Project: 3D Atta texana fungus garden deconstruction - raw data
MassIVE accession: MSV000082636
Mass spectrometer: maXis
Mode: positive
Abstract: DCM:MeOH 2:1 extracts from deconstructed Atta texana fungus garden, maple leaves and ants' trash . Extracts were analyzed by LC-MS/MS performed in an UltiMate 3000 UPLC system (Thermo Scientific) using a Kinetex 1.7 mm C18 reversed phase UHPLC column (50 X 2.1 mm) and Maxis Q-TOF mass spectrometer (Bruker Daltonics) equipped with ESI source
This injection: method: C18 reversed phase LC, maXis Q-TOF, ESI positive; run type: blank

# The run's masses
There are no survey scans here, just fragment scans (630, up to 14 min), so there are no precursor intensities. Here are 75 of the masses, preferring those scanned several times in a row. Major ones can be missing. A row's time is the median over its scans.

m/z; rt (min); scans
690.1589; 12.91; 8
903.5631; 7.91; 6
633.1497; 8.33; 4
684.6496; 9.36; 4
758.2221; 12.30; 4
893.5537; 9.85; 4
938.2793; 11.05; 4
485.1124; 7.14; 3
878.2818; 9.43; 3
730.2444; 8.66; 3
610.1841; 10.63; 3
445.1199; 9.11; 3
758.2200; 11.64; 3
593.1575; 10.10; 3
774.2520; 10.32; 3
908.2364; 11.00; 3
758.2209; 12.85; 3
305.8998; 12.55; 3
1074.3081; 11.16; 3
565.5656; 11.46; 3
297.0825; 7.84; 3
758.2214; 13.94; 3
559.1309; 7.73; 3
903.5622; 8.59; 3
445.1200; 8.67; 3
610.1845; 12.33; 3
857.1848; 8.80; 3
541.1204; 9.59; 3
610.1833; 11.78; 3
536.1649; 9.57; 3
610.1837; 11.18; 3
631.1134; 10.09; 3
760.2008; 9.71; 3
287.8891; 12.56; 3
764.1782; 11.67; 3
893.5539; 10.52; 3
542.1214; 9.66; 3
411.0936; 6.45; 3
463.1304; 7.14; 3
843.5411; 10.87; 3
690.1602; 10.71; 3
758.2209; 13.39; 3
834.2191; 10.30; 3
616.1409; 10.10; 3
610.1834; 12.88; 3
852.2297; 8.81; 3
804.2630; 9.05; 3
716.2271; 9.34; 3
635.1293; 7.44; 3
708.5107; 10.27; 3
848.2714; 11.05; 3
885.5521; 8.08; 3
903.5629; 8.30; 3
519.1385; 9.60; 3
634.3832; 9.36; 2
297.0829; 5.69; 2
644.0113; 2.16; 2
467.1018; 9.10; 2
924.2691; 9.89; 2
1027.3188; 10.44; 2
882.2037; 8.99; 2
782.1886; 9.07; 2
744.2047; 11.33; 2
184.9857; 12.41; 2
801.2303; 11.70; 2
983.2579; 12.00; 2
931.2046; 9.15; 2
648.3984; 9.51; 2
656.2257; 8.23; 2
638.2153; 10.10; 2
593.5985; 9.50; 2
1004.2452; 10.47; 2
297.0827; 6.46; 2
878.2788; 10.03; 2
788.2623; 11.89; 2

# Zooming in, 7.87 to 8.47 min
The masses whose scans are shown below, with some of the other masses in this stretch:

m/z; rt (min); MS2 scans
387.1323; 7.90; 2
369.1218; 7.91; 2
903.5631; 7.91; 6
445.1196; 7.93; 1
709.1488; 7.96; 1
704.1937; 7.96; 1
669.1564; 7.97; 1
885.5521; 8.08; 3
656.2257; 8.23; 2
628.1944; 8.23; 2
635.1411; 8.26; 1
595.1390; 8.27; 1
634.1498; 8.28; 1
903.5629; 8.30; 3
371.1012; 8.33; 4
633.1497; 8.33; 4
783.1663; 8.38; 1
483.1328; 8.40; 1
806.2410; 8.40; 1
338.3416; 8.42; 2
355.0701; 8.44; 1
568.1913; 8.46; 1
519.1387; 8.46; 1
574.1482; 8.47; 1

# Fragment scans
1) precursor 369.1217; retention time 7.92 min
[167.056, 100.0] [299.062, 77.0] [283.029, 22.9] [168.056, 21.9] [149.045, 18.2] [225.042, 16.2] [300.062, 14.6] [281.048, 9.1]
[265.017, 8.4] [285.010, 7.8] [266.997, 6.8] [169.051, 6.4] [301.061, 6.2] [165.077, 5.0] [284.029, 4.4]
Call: Likely siloxane background ion.

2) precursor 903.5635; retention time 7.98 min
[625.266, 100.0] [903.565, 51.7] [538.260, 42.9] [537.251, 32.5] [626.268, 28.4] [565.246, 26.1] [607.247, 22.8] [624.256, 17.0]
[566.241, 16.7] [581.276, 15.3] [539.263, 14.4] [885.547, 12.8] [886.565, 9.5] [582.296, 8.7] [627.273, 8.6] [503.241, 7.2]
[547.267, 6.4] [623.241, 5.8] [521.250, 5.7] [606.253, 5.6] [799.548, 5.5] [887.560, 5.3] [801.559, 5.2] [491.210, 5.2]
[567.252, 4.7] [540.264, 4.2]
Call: [M+H]+ of C55H74N4O7; a weak lead is C=Cc1c(C)c2cc3nc(c4c5nc(cc6[nH]c(cc1[nH]2)c(C)c6CC)C(C)=C5C(=O)OC4(O)C(=O)OC)C(CCC(=O)OCC=C(C)CCCC(C)CCCC(C)CCCC(C)C)C3C or something close to it.
Fragment ions:
  903.565 = precursor
  885.547 = C55H73N4O6+
  801.559 = C53H73N2O4+
  625.266 = C35H37N4O7+
  624.256 = C35H36N4O7+•
  582.296 = C35H40N3O5+
  581.276 = C34H37N4O5+
  566.241 = C34H34N2O6+•
  565.246 = C33H33N4O5+
  538.260 = C34H36NO5+
  537.251 = C32H33N4O4+
  521.250 = C31H37O7+
  491.210 = C35H27N2O+

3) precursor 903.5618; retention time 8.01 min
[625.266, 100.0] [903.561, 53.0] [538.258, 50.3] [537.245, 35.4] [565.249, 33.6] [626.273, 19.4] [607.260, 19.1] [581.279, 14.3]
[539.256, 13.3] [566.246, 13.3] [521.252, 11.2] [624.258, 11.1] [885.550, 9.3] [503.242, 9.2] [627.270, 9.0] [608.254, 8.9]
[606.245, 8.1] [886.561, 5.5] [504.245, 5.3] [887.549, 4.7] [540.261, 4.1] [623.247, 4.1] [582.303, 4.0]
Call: Tentative composition C55H75N4O7+. A better scan would help confirm this.
Ranked candidates for C55H74N4O7 [M+H]+:
  C=Cc1c(C)c2cc3nc(c4c5nc(cc6[nH]c(cc1[nH]2)c(C)c6CC)C(C)=C5C(=O)OC4(O)C(=O)OC)C(CCC(=O)OCC=C(C)CCCC(C)CCCC(C)CCCC(C)C)C3C, p=0.10
  C=Cc1c(C)c2cc3nc(c4c5nc(cc6[nH]c(cc1[nH]2)c(C)c6CC)C(C)=C5C1(O)OOC41C(=O)OC)C(CCC(=O)OCC=C(C)CCCC(C)CCCC(C)CCCC(C)C)C3C, p=0.05
  none of these, p=0.85
Fragment ions:
  903.561 = precursor
  885.550 = C55H73N4O6+
  626.273 = C35H38N4O7+•
  625.266 = C35H37N4O7+
  624.258 = C35H36N4O7+•
  623.247 = C35H35N4O7+
  581.279 = C36H39NO6+•
  538.258 = C34H36NO5+
  537.245 = C29H35N3O7+•

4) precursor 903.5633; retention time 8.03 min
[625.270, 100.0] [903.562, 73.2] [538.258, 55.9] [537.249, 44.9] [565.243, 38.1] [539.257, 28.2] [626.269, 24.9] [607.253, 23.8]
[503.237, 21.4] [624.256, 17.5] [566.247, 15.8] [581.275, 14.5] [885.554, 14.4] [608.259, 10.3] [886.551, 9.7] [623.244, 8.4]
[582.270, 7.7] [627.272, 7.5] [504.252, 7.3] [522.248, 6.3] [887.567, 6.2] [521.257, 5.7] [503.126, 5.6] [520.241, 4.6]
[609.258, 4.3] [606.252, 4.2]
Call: Tentative composition C55H75N4O7+. A better scan would help confirm this.
Ranked candidates for C55H74N4O7 [M+H]+:
  C=Cc1c(C)c2cc3nc(c4c5nc(cc6[nH]c(cc1[nH]2)c(C)c6CC)C(C)=C5C(=O)OC4(O)C(=O)OC)C(CCC(=O)OCC=C(C)CCCC(C)CCCC(C)CCCC(C)C)C3C, p=0.10
  C=Cc1c(C)c2cc3nc(c4c5nc(cc6[nH]c(cc1[nH]2)c(C)c6CC)C(C)=C5C1(O)OOC41C(=O)OC)C(CCC(=O)OCC=C(C)CCCC(C)CCCC(C)CCCC(C)C)C3C, p=0.05
  none of these, p=0.85
Fragment ions:
  903.562 = precursor
  885.554 = C55H73N4O6+
  624.256 = C35H36N4O7+•
  607.253 = C35H35N4O6+
  581.275 = C34H37N4O5+
  565.243 = C33H33N4O5+
  539.257 = C38H35O3+
  538.258 = C34H36NO5+
  537.249 = C32H33N4O4+
  522.248 = C30H36NO7+
  520.241 = C29H34N3O6+
  504.252 = C34H34NO3+

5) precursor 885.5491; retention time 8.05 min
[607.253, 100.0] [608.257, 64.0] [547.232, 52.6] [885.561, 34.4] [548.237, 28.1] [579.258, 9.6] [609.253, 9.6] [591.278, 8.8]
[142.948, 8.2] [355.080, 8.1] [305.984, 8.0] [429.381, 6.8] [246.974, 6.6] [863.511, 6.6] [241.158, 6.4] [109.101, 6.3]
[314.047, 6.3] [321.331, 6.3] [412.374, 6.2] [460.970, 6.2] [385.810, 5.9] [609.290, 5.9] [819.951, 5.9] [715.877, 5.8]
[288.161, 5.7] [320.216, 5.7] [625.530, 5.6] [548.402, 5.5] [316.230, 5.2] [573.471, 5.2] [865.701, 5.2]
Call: Likely formula C55H72N4O6 ([M+H]+, ion C55H73N4O6+). Class: Tetrapyrroles and derivatives.
Ranked candidates for C55H72N4O6 [M+H]+:
  Pheophytin-b, C=Cc1c(C)c2cc3nc(c4c5[nH]c(cc6nc(cc1[nH]2)C(C=O)=C6CC)c(C)c5C(=O)C4C(=O)OC)C(CCC(=O)OCC=C(C)CCCC(C)CCCC(C)CCCC(C)C)C3C, p=0.21
  C=CC1=C(C)c2cc3[nH]c(c4c5nc(cc6[nH]c(cc1n2)c(C=O)c6CC)C(C)=C5C(=O)C4C(=O)OC)C(CCC(=O)OCC=C(C)CCCC(C)CCCC(C)CCCC(C)C)C3C, p=0.08
  C=Cc1c(C=O)c2cc3nc(c4c5[nH]c(cc6nc(cc1[nH]2)C(C)=C6CC)c(C)c5C(=O)C4C(=O)OC)C(CCC(=O)OCC=C(C)CCCC(C)CCCC(C)CCCC(C)C)C3C, p=0.05
  CCC1=C(C)c2cc3[nH]c(cc4nc(c5c6[nH]c(cc1n2)c(C)c6C(=O)C=5C(=O)OC)C(CCC(=O)OCC=C(C)CCCC(C)CCCC(C)CCCC(C)C)=C4C)c(C)c3=C(C)O, p=0.04
  CCC1=C(C)c2cc3[nH]c(cc4nc(c5c6[nH]c(cc1n2)c(C)c6C(O)=C5C(=O)OC)C(CCC(=O)OCC=C(C)CCCC(C)CCCC(C)CCCC(C)C)=C4C)c(C)c3C(C)=O, p=0.04
  none of these, p=0.58
Fragment ions:
  885.561 = precursor
  607.253 = C35H35N4O6+
  579.258 = C34H35N4O5+
  548.402 = C38H50N3+
  547.232 = C33H31N4O4+
  288.161 = C17H22NO3+
  241.158 = C17H21O+
  109.101 = C8H13+

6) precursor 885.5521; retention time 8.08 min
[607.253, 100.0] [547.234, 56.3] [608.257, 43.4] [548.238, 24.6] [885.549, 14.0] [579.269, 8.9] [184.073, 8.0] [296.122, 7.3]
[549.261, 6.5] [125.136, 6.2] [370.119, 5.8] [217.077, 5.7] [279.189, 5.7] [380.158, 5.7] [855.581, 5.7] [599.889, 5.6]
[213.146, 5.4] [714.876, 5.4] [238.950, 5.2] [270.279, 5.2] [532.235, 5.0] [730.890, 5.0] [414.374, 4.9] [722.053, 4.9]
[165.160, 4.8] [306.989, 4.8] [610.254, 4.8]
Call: Likely formula C55H72N4O6 ([M+H]+, ion C55H73N4O6+). Class: Tetrapyrroles and derivatives.
Fragment ions:
  885.549 = precursor
  607.253 = C35H35N4O6+
  549.261 = C36H37O5+
  547.234 = C33H31N4O4+
  414.374 = C28H48NO+
  370.119 = C22H16N3O3+
  270.279 = C17H36NO+

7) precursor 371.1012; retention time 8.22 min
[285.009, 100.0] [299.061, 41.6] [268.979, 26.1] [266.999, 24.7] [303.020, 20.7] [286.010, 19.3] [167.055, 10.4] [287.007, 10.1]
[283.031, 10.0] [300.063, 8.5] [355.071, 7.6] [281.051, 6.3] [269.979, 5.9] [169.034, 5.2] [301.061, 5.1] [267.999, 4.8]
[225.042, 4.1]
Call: Likely siloxane background ion.

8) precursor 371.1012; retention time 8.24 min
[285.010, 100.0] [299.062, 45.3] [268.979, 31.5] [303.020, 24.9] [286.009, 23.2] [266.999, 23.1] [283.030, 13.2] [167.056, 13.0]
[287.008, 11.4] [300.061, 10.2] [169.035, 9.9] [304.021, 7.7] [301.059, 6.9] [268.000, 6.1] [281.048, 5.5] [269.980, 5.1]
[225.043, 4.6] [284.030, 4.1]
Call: Likely siloxane background ion.

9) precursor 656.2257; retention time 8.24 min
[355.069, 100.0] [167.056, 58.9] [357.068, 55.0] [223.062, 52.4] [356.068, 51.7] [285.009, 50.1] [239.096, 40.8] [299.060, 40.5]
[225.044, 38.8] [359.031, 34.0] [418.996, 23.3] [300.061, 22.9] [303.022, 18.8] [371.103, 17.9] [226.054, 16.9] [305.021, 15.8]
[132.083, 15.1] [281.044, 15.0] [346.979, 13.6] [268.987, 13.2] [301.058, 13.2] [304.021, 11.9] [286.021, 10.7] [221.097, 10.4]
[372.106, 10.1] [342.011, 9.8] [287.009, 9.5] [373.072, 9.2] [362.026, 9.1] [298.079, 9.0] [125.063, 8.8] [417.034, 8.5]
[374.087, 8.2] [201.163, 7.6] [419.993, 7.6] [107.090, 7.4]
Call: Likely siloxane background ion. A better scan would help confirm this.

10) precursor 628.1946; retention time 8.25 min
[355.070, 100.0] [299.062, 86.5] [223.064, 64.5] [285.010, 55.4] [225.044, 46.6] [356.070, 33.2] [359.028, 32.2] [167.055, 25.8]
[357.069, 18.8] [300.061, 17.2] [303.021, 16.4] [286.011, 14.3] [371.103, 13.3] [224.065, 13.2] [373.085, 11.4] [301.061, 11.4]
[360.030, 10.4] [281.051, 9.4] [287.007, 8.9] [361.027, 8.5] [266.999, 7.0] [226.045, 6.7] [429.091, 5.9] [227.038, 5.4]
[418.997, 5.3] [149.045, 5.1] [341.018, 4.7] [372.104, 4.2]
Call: Likely siloxane background ion.

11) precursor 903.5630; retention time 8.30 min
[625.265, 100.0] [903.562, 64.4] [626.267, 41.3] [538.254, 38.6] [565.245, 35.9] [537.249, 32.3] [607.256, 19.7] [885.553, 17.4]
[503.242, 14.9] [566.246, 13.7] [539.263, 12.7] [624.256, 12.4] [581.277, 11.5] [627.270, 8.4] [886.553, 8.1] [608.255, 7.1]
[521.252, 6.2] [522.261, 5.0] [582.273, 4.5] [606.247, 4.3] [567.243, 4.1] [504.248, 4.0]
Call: Tentative composition C55H75N4O7+. A better scan would help confirm this.
Fragment ions:
  903.562 = precursor
  885.553 = C55H73N4O6+
  625.265 = C35H37N4O7+
  624.256 = C35H36N4O7+•
  607.256 = C35H35N4O6+
  606.247 = C37H36NO7+
  581.277 = C34H37N4O5+
  565.245 = C33H33N4O5+
  538.254 = C29H36N3O7+
  537.249 = C32H33N4O4+

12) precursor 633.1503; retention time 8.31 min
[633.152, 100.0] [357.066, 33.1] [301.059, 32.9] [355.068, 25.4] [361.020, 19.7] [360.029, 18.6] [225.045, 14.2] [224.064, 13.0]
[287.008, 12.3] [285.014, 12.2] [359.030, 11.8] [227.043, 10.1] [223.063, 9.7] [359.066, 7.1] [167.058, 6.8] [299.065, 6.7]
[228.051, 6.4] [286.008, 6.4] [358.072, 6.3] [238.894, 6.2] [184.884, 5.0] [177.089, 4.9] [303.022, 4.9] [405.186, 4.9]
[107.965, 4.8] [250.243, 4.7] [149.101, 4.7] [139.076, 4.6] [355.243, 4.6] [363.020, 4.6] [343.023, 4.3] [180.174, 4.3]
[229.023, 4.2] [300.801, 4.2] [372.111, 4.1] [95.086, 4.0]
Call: Fragments with one fitting formula: 95.086 C7H11+. No confident formula. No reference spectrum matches.

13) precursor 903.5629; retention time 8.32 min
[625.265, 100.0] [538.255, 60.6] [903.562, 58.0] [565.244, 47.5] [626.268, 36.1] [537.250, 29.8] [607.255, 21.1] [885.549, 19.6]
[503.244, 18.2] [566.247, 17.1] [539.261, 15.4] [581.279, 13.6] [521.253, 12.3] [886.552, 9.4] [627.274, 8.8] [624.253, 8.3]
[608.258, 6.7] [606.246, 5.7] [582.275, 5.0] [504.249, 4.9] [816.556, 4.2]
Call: Tentative composition C55H75N4O7+. A better scan would help confirm this.
Fragment ions:
  903.562 = precursor
  885.549 = C55H73N4O6+
  816.556 = C54H74NO5+
  625.265 = C35H37N4O7+
  607.255 = C35H35N4O6+
  606.246 = C37H36NO7+
  581.279 = C36H39NO6+•
  565.244 = C33H33N4O5+
  538.255 = C29H36N3O7+
  537.250 = C32H33N4O4+

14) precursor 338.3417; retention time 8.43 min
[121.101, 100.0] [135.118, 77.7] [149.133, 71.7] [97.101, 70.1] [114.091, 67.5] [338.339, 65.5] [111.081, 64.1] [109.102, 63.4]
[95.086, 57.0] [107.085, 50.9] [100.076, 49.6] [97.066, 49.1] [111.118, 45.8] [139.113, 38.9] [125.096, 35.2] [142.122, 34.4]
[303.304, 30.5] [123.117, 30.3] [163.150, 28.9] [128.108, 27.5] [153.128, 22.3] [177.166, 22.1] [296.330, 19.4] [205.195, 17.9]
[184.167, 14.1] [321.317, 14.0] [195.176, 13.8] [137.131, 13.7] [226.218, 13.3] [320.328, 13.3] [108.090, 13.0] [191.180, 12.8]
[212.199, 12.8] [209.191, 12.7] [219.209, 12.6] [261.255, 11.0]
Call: Mass differences fit H2O + NH3 to 303.304. Fragments with one fitting formula: 153.128 C10H17O+, 123.117 C9H15+, 121.101 C9H13+, 114.091 C6H12NO+, 111.081 C7H11O+, 109.102 C8H13+, 107.085 C8H11+, 100.076 C5H10NO+, 97.101 C7H13+, 95.086 C7H11+. No confident formula. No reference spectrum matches.

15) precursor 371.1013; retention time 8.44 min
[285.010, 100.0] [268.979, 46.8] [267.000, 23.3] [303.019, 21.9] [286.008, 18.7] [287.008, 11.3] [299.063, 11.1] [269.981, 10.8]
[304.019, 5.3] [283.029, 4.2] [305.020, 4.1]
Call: Likely siloxane background ion.

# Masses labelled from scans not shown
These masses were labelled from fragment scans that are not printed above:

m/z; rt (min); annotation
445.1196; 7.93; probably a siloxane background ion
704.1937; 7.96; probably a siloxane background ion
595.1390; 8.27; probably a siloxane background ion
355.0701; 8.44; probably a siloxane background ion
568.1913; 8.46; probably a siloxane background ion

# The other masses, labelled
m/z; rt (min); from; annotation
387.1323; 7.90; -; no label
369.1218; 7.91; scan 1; probably a siloxane background ion
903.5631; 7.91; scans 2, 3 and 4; tentatively C=Cc1c(C)c2cc3nc(c4c5nc(cc6[nH]c(cc1[nH]2)c(C)c6CC)C(C)=C5C(=O)OC4(O)C(=O)OC)C(CCC(=O)OCC=C(C)CCCC(C)CCCC(C)CCCC(C)C)C3C or an isomer, C55H74N4O7 [M+H]+
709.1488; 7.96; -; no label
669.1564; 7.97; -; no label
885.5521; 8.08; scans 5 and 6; probably C55H72N4O6 [M+H]+
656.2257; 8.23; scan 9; probably a siloxane background ion
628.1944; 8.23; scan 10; probably a siloxane background ion
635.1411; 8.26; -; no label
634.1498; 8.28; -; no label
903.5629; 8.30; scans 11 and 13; tentatively C55H75N4O7+
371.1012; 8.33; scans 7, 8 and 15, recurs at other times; probably a siloxane background ion (perhaps background, or a peak's tail)
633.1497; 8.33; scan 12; no label
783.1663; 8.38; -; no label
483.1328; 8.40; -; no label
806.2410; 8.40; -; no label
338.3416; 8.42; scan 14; no label
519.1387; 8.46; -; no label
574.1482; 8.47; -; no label